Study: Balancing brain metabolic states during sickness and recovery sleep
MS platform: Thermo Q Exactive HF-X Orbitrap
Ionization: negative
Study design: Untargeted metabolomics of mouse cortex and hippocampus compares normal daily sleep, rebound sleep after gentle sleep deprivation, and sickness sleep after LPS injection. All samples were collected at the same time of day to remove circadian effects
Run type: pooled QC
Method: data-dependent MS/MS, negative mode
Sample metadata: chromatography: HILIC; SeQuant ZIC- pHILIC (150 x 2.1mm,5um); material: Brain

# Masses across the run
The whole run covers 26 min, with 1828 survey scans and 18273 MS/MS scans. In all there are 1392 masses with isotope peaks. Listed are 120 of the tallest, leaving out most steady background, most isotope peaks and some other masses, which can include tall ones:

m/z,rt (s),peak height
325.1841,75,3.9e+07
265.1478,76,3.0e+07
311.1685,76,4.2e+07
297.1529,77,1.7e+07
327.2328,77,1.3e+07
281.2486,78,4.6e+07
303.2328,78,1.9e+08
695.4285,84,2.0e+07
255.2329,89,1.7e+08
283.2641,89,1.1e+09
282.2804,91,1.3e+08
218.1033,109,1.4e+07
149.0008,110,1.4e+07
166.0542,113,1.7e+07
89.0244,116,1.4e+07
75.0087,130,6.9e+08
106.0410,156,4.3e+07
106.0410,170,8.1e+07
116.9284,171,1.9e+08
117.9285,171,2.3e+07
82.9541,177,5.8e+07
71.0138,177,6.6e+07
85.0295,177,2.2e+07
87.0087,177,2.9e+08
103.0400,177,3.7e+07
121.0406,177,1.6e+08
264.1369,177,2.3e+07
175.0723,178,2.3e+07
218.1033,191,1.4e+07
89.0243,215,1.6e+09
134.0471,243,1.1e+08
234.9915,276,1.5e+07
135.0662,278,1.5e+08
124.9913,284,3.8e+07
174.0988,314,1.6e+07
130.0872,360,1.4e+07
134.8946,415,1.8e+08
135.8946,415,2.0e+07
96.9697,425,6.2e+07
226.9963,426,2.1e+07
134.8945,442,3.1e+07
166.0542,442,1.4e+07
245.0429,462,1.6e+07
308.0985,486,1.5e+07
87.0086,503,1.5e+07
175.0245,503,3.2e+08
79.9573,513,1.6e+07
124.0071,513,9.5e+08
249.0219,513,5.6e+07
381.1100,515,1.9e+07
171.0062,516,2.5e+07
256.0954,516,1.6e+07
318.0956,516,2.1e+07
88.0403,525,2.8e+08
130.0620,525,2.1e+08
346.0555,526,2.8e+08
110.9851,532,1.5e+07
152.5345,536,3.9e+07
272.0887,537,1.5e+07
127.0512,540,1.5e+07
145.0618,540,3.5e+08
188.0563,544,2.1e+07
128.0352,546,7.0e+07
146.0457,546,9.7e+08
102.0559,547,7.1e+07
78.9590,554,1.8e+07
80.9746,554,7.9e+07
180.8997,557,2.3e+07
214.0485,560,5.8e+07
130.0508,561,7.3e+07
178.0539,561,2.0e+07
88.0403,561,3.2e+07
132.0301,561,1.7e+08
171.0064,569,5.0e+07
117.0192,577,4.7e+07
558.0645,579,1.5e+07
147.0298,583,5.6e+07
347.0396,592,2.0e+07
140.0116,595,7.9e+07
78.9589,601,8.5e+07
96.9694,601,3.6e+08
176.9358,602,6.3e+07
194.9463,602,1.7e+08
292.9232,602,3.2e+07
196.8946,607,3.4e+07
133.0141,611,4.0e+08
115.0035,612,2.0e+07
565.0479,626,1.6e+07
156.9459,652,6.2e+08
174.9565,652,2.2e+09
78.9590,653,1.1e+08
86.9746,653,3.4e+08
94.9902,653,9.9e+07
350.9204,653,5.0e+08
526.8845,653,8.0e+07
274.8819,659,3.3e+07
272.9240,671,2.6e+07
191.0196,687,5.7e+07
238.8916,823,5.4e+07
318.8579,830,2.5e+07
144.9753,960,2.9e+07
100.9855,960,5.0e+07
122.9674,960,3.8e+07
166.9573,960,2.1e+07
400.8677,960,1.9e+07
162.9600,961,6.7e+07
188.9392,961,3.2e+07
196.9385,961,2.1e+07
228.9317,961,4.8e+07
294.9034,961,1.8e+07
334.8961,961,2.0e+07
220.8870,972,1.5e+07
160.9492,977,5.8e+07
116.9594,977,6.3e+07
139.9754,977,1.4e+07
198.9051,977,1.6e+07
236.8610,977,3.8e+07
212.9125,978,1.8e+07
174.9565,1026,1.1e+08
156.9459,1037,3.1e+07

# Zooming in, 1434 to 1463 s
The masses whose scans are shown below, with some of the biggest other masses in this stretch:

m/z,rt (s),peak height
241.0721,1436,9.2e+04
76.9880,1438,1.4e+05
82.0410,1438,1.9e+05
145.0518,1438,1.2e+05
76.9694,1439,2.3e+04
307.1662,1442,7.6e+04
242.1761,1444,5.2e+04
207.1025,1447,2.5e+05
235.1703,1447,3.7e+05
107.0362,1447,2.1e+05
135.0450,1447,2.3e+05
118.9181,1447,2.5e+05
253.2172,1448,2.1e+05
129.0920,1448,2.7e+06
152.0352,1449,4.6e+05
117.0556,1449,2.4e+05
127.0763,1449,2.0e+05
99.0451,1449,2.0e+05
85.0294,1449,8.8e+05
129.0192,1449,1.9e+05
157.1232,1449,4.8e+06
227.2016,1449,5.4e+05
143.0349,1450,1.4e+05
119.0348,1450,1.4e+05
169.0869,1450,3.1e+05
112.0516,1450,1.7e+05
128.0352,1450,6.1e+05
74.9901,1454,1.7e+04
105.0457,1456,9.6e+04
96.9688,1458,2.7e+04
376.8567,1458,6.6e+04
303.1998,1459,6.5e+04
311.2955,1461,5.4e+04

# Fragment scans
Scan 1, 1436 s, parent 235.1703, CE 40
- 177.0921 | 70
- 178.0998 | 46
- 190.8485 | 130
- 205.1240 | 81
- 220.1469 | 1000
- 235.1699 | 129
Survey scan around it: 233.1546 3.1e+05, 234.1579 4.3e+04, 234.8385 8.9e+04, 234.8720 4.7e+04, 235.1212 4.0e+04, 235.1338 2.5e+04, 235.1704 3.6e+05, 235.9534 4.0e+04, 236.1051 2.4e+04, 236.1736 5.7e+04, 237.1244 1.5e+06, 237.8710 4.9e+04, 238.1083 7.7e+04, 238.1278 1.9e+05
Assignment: C15H23O2-; most likely C15H24O2 as [M-H]-. No structure assigned. Estimated probability 1.00. Class: Phenols.
Assigned peaks: 177.0921 C11H13O2-; 205.1240 C13H17O2-; 220.1469 C14H20O2-•; 235.1699 C15H23O2- (precursor)
Structure candidates for C15H24O2 [M-H]-, most likely first: 2,6-di-tert-butyl-4-methoxyphenol, COc1cc(C(C)(C)C)c(O)c(C(C)(C)C)c1: 0.31; 2,5-Di-tert-butyl-4-methoxyphenol, COc1cc(C(C)(C)C)c(O)cc1C(C)(C)C: 0.16; something else: 0.53

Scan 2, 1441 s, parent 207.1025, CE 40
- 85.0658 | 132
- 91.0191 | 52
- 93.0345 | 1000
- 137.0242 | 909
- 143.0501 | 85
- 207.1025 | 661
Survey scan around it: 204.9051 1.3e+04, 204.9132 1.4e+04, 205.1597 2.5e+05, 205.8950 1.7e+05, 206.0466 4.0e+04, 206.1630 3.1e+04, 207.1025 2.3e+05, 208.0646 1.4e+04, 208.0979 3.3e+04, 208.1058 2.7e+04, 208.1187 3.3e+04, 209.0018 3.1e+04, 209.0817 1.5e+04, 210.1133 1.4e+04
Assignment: C12H15O3-; most likely C12H16O3 as [M-H]-. No structure assigned. Estimated probability 1.00. Class: Benzene and substituted derivatives.
Assigned peaks: 85.0658 C5H9O-; 93.0345 C6H5O-; 137.0242 C7H5O3-; 143.0501 C10H7O-; 207.1025 C12H15O3- (precursor)
Structure candidates for C12H16O3 [M-H]-, most likely first: Isoamyl salicylate, CC(C)CCOC(=O)c1ccccc1O: 0.36; Amyl salicylate, CCCCCOC(=O)c1ccccc1O: 0.21; 2-methylbutyl 2-hydroxybenzoate, CCC(C)COC(=O)c1ccccc1O: 0.04; something else: 0.39

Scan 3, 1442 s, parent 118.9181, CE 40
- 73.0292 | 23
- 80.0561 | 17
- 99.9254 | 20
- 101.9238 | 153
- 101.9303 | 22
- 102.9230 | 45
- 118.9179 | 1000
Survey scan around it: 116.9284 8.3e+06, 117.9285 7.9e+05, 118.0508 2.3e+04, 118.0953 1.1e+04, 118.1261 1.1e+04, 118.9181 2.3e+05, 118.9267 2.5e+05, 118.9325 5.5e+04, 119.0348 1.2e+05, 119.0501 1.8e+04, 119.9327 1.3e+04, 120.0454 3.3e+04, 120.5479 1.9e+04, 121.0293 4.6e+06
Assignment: Reads as inorganic or metal-containing ion. Estimated probability 0.80. The spectrum may be mixed.

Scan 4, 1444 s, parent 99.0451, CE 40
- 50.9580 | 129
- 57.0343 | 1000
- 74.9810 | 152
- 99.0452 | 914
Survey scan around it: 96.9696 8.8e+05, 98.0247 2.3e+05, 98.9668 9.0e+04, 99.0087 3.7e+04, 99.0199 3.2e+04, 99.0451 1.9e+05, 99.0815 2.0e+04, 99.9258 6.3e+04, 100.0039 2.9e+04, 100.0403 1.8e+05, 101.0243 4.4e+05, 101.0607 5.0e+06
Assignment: C5H7O2-; most likely C5H8O2 as [M-H]-. No structure assigned. Estimated probability 0.91.
Assigned peaks: 57.0343 C3H5O-; 99.0452 C5H7O2- (precursor)
Structure candidates for C5H8O2 [M-H]-, most likely first: 4-hydroxy-3-penten-2-one, CC(=O)C=C(C)O: 0.15; Acetylacetone, CC(=O)CC(C)=O: 0.08; CCC(=O)C(C)=O: 0.05; something else: 0.72

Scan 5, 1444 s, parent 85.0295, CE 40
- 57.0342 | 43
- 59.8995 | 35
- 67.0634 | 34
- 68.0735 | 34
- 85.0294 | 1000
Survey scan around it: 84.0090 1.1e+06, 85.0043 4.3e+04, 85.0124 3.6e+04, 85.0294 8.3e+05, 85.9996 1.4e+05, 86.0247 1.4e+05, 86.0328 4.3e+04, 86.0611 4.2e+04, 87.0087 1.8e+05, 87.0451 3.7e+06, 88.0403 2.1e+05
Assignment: C4H5O2-; most likely C4H6O2 as [M-H]-. No structure assigned.

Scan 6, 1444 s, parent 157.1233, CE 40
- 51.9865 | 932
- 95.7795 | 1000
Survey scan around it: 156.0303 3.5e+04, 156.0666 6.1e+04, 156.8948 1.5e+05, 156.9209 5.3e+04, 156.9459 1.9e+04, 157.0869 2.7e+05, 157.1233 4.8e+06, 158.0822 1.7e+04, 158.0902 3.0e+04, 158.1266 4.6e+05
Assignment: Composition C9H17O2-; not identified further. A better scan would help confirm this. Much of the strong signal is not assigned to this ion.

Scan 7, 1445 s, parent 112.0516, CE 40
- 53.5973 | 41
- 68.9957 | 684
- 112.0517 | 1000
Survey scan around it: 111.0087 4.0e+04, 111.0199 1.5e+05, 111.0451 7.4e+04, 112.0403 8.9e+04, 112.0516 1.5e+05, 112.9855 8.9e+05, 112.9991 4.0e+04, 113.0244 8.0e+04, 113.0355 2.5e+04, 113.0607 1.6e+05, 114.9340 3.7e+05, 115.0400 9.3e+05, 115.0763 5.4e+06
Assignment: Composition C4H6N3O-; not identified further. A better scan would help confirm this.

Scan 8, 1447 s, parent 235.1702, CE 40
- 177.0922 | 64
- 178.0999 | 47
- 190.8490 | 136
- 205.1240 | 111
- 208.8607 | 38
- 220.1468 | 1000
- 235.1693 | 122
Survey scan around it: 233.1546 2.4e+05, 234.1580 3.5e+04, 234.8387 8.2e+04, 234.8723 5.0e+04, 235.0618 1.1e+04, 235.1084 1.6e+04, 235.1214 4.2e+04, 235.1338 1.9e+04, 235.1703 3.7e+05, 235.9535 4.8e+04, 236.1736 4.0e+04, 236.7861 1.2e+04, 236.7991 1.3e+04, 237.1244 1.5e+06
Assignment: C15H23O2-; most likely C15H24O2 as [M-H]-. No structure assigned. Estimated probability 1.00. Class: Phenols.
Assigned peaks: 177.0922 C11H13O2-; 205.1240 C13H17O2-; 220.1468 C14H20O2-•; 235.1693 C15H23O2- (precursor)
Structure candidates for C15H24O2 [M-H]-, most likely first: 2,6-di-tert-butyl-4-methoxyphenol, COc1cc(C(C)(C)C)c(O)c(C(C)(C)C)c1: 0.31; 2,5-Di-tert-butyl-4-methoxyphenol, COc1cc(C(C)(C)C)c(O)cc1C(C)(C)C: 0.16; something else: 0.53

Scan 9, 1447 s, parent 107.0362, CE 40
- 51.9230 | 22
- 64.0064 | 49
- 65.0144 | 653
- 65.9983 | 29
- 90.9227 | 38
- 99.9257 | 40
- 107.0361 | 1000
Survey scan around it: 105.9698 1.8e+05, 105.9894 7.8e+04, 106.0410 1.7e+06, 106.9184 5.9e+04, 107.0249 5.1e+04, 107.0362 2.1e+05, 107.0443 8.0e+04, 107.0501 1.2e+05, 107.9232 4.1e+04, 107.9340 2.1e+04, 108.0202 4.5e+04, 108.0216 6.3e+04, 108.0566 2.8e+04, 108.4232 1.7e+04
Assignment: C4H3N4-; most likely C4H4N4 as [M-H]-. No structure assigned. Estimated probability 0.98.
Assigned peaks: 65.0144 C3HN2-; 107.0361 C4H3N4- (precursor)

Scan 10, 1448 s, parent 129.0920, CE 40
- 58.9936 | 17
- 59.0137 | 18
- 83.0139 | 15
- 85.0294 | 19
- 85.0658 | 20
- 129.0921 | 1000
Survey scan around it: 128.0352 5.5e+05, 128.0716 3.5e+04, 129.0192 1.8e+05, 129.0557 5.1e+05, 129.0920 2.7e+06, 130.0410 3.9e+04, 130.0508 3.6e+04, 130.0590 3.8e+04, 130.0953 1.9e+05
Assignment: C7H13O2-; most likely C7H14O2 as [M-H]-. No structure assigned. Estimated probability 0.98. Class: Fatty Acyls.
Assigned peaks: 59.0137 C2H3O2-; 85.0294 C4H5O2-; 85.0658 C5H9O-; 129.0921 C7H13O2- (precursor)
Structure candidates for C7H14O2 [M-H]-, most likely first: 3,4-dimethyl valeric acid, CC(C)C(C)CC(=O)O: 0.05; 2,2-Dimethylpentanoic acid, CCCC(C)(C)C(=O)O: 0.05; 2-Ethyl-2-methylbutanoic acid, CCC(C)(CC)C(=O)O: 0.04; 2,2,3-trimethylbutanoic acid, CC(C)C(C)(C)C(=O)O: 0.04; something else: 0.82

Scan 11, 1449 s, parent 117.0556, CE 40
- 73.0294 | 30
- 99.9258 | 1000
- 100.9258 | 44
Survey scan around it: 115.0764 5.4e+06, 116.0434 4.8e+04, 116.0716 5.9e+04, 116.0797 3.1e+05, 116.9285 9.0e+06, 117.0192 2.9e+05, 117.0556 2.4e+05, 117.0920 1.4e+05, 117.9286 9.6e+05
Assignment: Composition C5H9O3-; not identified further. This ion alone may not settle the call. The spectrum may be mixed.

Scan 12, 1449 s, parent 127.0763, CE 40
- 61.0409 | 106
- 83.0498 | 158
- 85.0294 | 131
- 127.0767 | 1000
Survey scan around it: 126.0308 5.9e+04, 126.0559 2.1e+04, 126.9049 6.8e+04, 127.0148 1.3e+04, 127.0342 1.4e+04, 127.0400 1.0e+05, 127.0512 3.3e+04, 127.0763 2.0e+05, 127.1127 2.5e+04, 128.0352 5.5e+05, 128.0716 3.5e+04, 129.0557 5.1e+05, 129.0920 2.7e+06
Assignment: C7H11O2-; most likely C7H12O2 as [M-H]-. No structure assigned. Estimated probability 0.84. The spectrum may be mixed.
Assigned peaks: 83.0498 C5H7O-; 85.0294 C4H5O2-; 127.0767 C7H11O2- (precursor)
Structure candidates for C7H12O2 [M-H]-, most likely first: 2-heptenoic acid, CCCCC=CC(=O)O: 0.18; Cyclohexanecarboxylic acid, O=C(O)C1CCCCC1: 0.15; 3-Methyl-2-hexenoic acid, CCCC(C)=CC(=O)O: 0.06; something else: 0.61

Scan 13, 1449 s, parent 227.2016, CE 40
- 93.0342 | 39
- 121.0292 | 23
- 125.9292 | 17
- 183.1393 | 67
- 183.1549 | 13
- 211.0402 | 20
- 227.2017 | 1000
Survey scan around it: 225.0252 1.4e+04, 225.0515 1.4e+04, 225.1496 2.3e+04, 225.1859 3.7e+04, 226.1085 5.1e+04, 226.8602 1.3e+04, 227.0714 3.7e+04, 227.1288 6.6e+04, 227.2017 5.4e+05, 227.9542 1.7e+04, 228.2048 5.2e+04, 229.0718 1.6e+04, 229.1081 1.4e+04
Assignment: C14H27O2-; most likely C14H28O2 as [M-H]-. No structure assigned.

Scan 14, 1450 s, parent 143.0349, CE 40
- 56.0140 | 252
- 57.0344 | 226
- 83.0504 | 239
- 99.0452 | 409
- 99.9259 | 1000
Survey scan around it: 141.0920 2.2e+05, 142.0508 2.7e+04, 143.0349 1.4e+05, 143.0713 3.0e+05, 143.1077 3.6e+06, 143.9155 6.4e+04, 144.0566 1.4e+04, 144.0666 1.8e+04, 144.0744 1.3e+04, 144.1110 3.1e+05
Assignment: Composition C6H7O4-; not identified further. The spectrum may be mixed.

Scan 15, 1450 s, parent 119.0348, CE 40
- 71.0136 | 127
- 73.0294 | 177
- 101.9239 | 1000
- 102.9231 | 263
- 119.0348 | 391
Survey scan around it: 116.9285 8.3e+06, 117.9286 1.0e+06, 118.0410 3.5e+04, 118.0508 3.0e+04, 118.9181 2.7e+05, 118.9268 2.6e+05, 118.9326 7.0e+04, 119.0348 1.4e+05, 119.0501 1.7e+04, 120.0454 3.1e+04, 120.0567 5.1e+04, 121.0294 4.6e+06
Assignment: Composition C4H7O4-; not identified further. This ion alone may not settle the call. The spectrum may be mixed.

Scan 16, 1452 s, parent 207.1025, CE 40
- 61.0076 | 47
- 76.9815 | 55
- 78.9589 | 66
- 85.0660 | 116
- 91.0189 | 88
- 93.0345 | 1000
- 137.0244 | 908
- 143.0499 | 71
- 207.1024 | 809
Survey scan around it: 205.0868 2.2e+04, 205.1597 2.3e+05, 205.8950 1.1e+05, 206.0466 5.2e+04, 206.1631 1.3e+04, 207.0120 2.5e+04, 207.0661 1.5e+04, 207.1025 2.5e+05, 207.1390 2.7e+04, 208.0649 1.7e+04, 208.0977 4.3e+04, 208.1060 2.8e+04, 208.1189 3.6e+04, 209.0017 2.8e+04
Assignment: C12H15O3-; most likely C12H16O3 as [M-H]-. No structure assigned. Estimated probability 1.00. Class: Benzene and substituted derivatives.
Assigned peaks: 85.0660 C5H9O-; 93.0345 C6H5O-; 137.0244 C7H5O3-; 143.0499 C10H7O-; 207.1024 C12H15O3- (precursor)
Structure candidates for C12H16O3 [M-H]-, most likely first: Isoamyl salicylate, CC(C)CCOC(=O)c1ccccc1O: 0.36; Amyl salicylate, CCCCCOC(=O)c1ccccc1O: 0.21; 2-methylbutyl 2-hydroxybenzoate, CCC(C)COC(=O)c1ccccc1O: 0.04; something else: 0.39

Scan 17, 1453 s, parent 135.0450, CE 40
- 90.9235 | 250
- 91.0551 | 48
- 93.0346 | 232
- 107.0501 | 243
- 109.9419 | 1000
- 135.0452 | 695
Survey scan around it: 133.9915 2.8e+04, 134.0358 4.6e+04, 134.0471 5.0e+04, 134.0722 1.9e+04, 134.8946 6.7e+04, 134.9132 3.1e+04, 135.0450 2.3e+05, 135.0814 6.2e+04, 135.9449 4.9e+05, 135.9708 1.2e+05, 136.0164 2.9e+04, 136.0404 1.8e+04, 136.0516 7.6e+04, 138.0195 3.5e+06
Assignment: C8H7O2-; most likely C8H8O2 as [M-H]-. No structure assigned.

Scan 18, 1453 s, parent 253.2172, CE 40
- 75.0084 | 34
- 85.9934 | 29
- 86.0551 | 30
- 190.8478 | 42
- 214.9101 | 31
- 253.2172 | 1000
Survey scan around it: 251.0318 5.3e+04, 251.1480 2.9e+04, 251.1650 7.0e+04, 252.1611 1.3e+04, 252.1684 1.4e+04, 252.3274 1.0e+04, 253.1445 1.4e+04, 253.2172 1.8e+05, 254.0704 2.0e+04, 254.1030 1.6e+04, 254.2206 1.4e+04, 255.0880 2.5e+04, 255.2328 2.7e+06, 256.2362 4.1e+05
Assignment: Composition C16H29O2-; not identified further.

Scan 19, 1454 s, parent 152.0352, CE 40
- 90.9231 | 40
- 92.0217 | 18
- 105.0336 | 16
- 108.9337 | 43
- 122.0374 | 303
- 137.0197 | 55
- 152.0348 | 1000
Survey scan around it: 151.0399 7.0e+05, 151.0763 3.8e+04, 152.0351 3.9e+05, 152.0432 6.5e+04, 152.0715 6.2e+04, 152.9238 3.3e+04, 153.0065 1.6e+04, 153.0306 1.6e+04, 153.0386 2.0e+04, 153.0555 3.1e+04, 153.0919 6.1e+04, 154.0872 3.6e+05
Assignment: C7H6NO3-; most likely C7H7NO3 as [M-H]-. No structure assigned.

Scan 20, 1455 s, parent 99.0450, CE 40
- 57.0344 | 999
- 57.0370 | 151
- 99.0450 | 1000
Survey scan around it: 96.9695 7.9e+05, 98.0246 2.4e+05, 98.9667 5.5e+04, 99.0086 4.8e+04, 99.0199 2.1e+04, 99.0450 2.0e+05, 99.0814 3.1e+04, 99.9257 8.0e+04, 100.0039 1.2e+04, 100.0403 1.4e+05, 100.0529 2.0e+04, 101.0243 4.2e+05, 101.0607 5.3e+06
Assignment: C5H7O2-; most likely C5H8O2 as [M-H]-. No structure assigned. A better scan would help confirm this. Estimated probability 0.85.
Assigned peaks: 57.0344 C3H5O-; 99.0450 C5H7O2- (precursor)
Structure candidates for C5H8O2 [M-H]-, most likely first: 4-hydroxy-3-penten-2-one, CC(=O)C=C(C)O: 0.17; Acetylacetone, CC(=O)CC(C)=O: 0.08; something else: 0.75

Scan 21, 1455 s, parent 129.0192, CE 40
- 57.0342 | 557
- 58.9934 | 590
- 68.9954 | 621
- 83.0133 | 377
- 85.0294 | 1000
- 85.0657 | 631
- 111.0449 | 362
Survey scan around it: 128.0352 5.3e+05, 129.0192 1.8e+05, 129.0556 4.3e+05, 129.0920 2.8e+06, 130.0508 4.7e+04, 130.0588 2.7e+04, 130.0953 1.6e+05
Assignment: Composition C5H5O4-; not identified further. The spectrum may be mixed.

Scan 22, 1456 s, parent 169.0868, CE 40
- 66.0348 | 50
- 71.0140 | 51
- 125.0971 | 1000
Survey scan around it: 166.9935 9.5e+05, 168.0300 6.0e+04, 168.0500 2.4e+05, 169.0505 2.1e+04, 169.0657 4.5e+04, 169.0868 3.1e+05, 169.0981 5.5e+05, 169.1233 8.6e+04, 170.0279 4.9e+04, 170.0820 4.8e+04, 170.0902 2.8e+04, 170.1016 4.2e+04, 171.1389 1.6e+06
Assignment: C9H13O3-; most likely C9H14O3 as [M-H]-. No structure assigned. Estimated probability 0.97.
Assigned peaks: 71.0140 C3H3O2-; 125.0971 C8H13O-
Structure candidates for C9H14O3 [M-H]-, most likely first: CC(=O)C1CC(C(=O)O)C1(C)C: 0.07; 2,2-dimethyl-4-oxocyclohexane-1-carboxylic acid, CC1(C)CC(=O)CCC1C(=O)O: 0.07; 3,3-dimethyl-4-oxocyclohexane-1-carboxylic acid, CC1(C)CC(C(=O)O)CCC1=O: 0.05; 2,2-dimethyl-5-oxocyclohexane-1-carboxylic acid, CC1(C)CCC(=O)CC1C(=O)O: 0.04; 1-methyl-2-oxabicyclo[2.2.2]octane-3-carboxylic acid, CC12CCC(CC1)C(C(=O)O)O2: 0.03; something else: 0.74

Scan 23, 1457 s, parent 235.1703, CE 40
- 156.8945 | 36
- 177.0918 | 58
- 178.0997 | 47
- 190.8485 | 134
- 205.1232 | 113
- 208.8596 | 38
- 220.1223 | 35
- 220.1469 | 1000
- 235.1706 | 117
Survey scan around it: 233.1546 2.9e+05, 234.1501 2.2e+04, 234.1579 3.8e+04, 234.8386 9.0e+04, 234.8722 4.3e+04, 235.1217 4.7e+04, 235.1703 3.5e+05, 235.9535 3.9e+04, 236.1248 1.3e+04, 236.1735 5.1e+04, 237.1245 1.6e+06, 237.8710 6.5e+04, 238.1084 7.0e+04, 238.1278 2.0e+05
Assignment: C15H23O2-; most likely C15H24O2 as [M-H]-. No structure assigned. Estimated probability 0.99. Class: Phenols.
Assigned peaks: 177.0918 C11H13O2-; 205.1232 C13H17O2-; 220.1469 C14H20O2-•; 235.1706 C15H23O2- (precursor)
Structure candidates for C15H24O2 [M-H]-, most likely first: 2,6-di-tert-butyl-4-methoxyphenol, COc1cc(C(C)(C)C)c(O)c(C(C)(C)C)c1: 0.31; 2,5-Di-tert-butyl-4-methoxyphenol, COc1cc(C(C)(C)C)c(O)cc1C(C)(C)C: 0.16; something else: 0.53

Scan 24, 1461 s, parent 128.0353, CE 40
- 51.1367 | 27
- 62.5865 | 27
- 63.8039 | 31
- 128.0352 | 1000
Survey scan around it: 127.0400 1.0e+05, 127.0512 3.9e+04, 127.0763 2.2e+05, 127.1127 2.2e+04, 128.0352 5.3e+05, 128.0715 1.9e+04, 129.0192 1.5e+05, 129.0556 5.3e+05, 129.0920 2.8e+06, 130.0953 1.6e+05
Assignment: Composition C5H6NO3-; not identified further. A better scan would help confirm this.

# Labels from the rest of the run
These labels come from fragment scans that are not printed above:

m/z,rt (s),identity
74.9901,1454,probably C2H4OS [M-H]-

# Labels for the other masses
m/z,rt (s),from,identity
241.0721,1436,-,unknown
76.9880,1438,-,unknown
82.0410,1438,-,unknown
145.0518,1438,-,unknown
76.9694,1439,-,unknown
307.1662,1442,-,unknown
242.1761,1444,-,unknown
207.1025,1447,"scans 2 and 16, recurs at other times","probably C12H16O3 [M-H]- (perhaps background, or a peak's tail)"
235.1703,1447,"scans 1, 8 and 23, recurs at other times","probably C15H24O2 [M-H]- (perhaps background, or a peak's tail)"
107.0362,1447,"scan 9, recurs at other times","probably C4H4N4 [M-H]- (perhaps background, or a peak's tail)"
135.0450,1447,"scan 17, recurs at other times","probably C8H8O2 [M-H]- (perhaps background, or a peak's tail)"
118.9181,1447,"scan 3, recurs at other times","probably an inorganic or metal-containing ion (perhaps background, or a peak's tail)"
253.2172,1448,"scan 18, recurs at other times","probably C16H29O2- (perhaps background, or a peak's tail)"
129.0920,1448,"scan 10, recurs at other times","probably C7H14O2 [M-H]- (perhaps background, or a peak's tail)"
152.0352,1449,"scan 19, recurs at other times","probably C7H7NO3 [M-H]- (perhaps background, or a peak's tail)"
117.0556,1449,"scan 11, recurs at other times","probably C5H9O3- (the spectrum may be mixed) (perhaps background, or a peak's tail)"
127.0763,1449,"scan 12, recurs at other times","probably C7H12O2 [M-H]- (the spectrum may be mixed) (perhaps background, or a peak's tail)"
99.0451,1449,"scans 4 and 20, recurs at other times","probably C5H8O2 [M-H]- (perhaps background, or a peak's tail)"
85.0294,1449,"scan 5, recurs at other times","probably C4H6O2 [M-H]- (perhaps background, or a peak's tail)"
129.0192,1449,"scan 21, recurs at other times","probably C5H5O4- (the spectrum may be mixed) (perhaps background, or a peak's tail)"
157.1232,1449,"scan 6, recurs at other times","probably C9H17O2- (the spectrum may be mixed) (perhaps background, or a peak's tail)"
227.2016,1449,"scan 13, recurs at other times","probably C14H28O2 [M-H]- (perhaps background, or a peak's tail)"
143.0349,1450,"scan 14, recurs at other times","probably C6H7O4- (the spectrum may be mixed) (perhaps background, or a peak's tail)"
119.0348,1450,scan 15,probably C4H7O4- (the spectrum may be mixed)
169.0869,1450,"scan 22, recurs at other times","probably C9H14O3 [M-H]- (perhaps background, or a peak's tail)"
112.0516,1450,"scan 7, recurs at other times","probably C4H6N3O- (perhaps background, or a peak's tail)"
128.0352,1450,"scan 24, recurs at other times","probably C5H6NO3- (perhaps background, or a peak's tail)"
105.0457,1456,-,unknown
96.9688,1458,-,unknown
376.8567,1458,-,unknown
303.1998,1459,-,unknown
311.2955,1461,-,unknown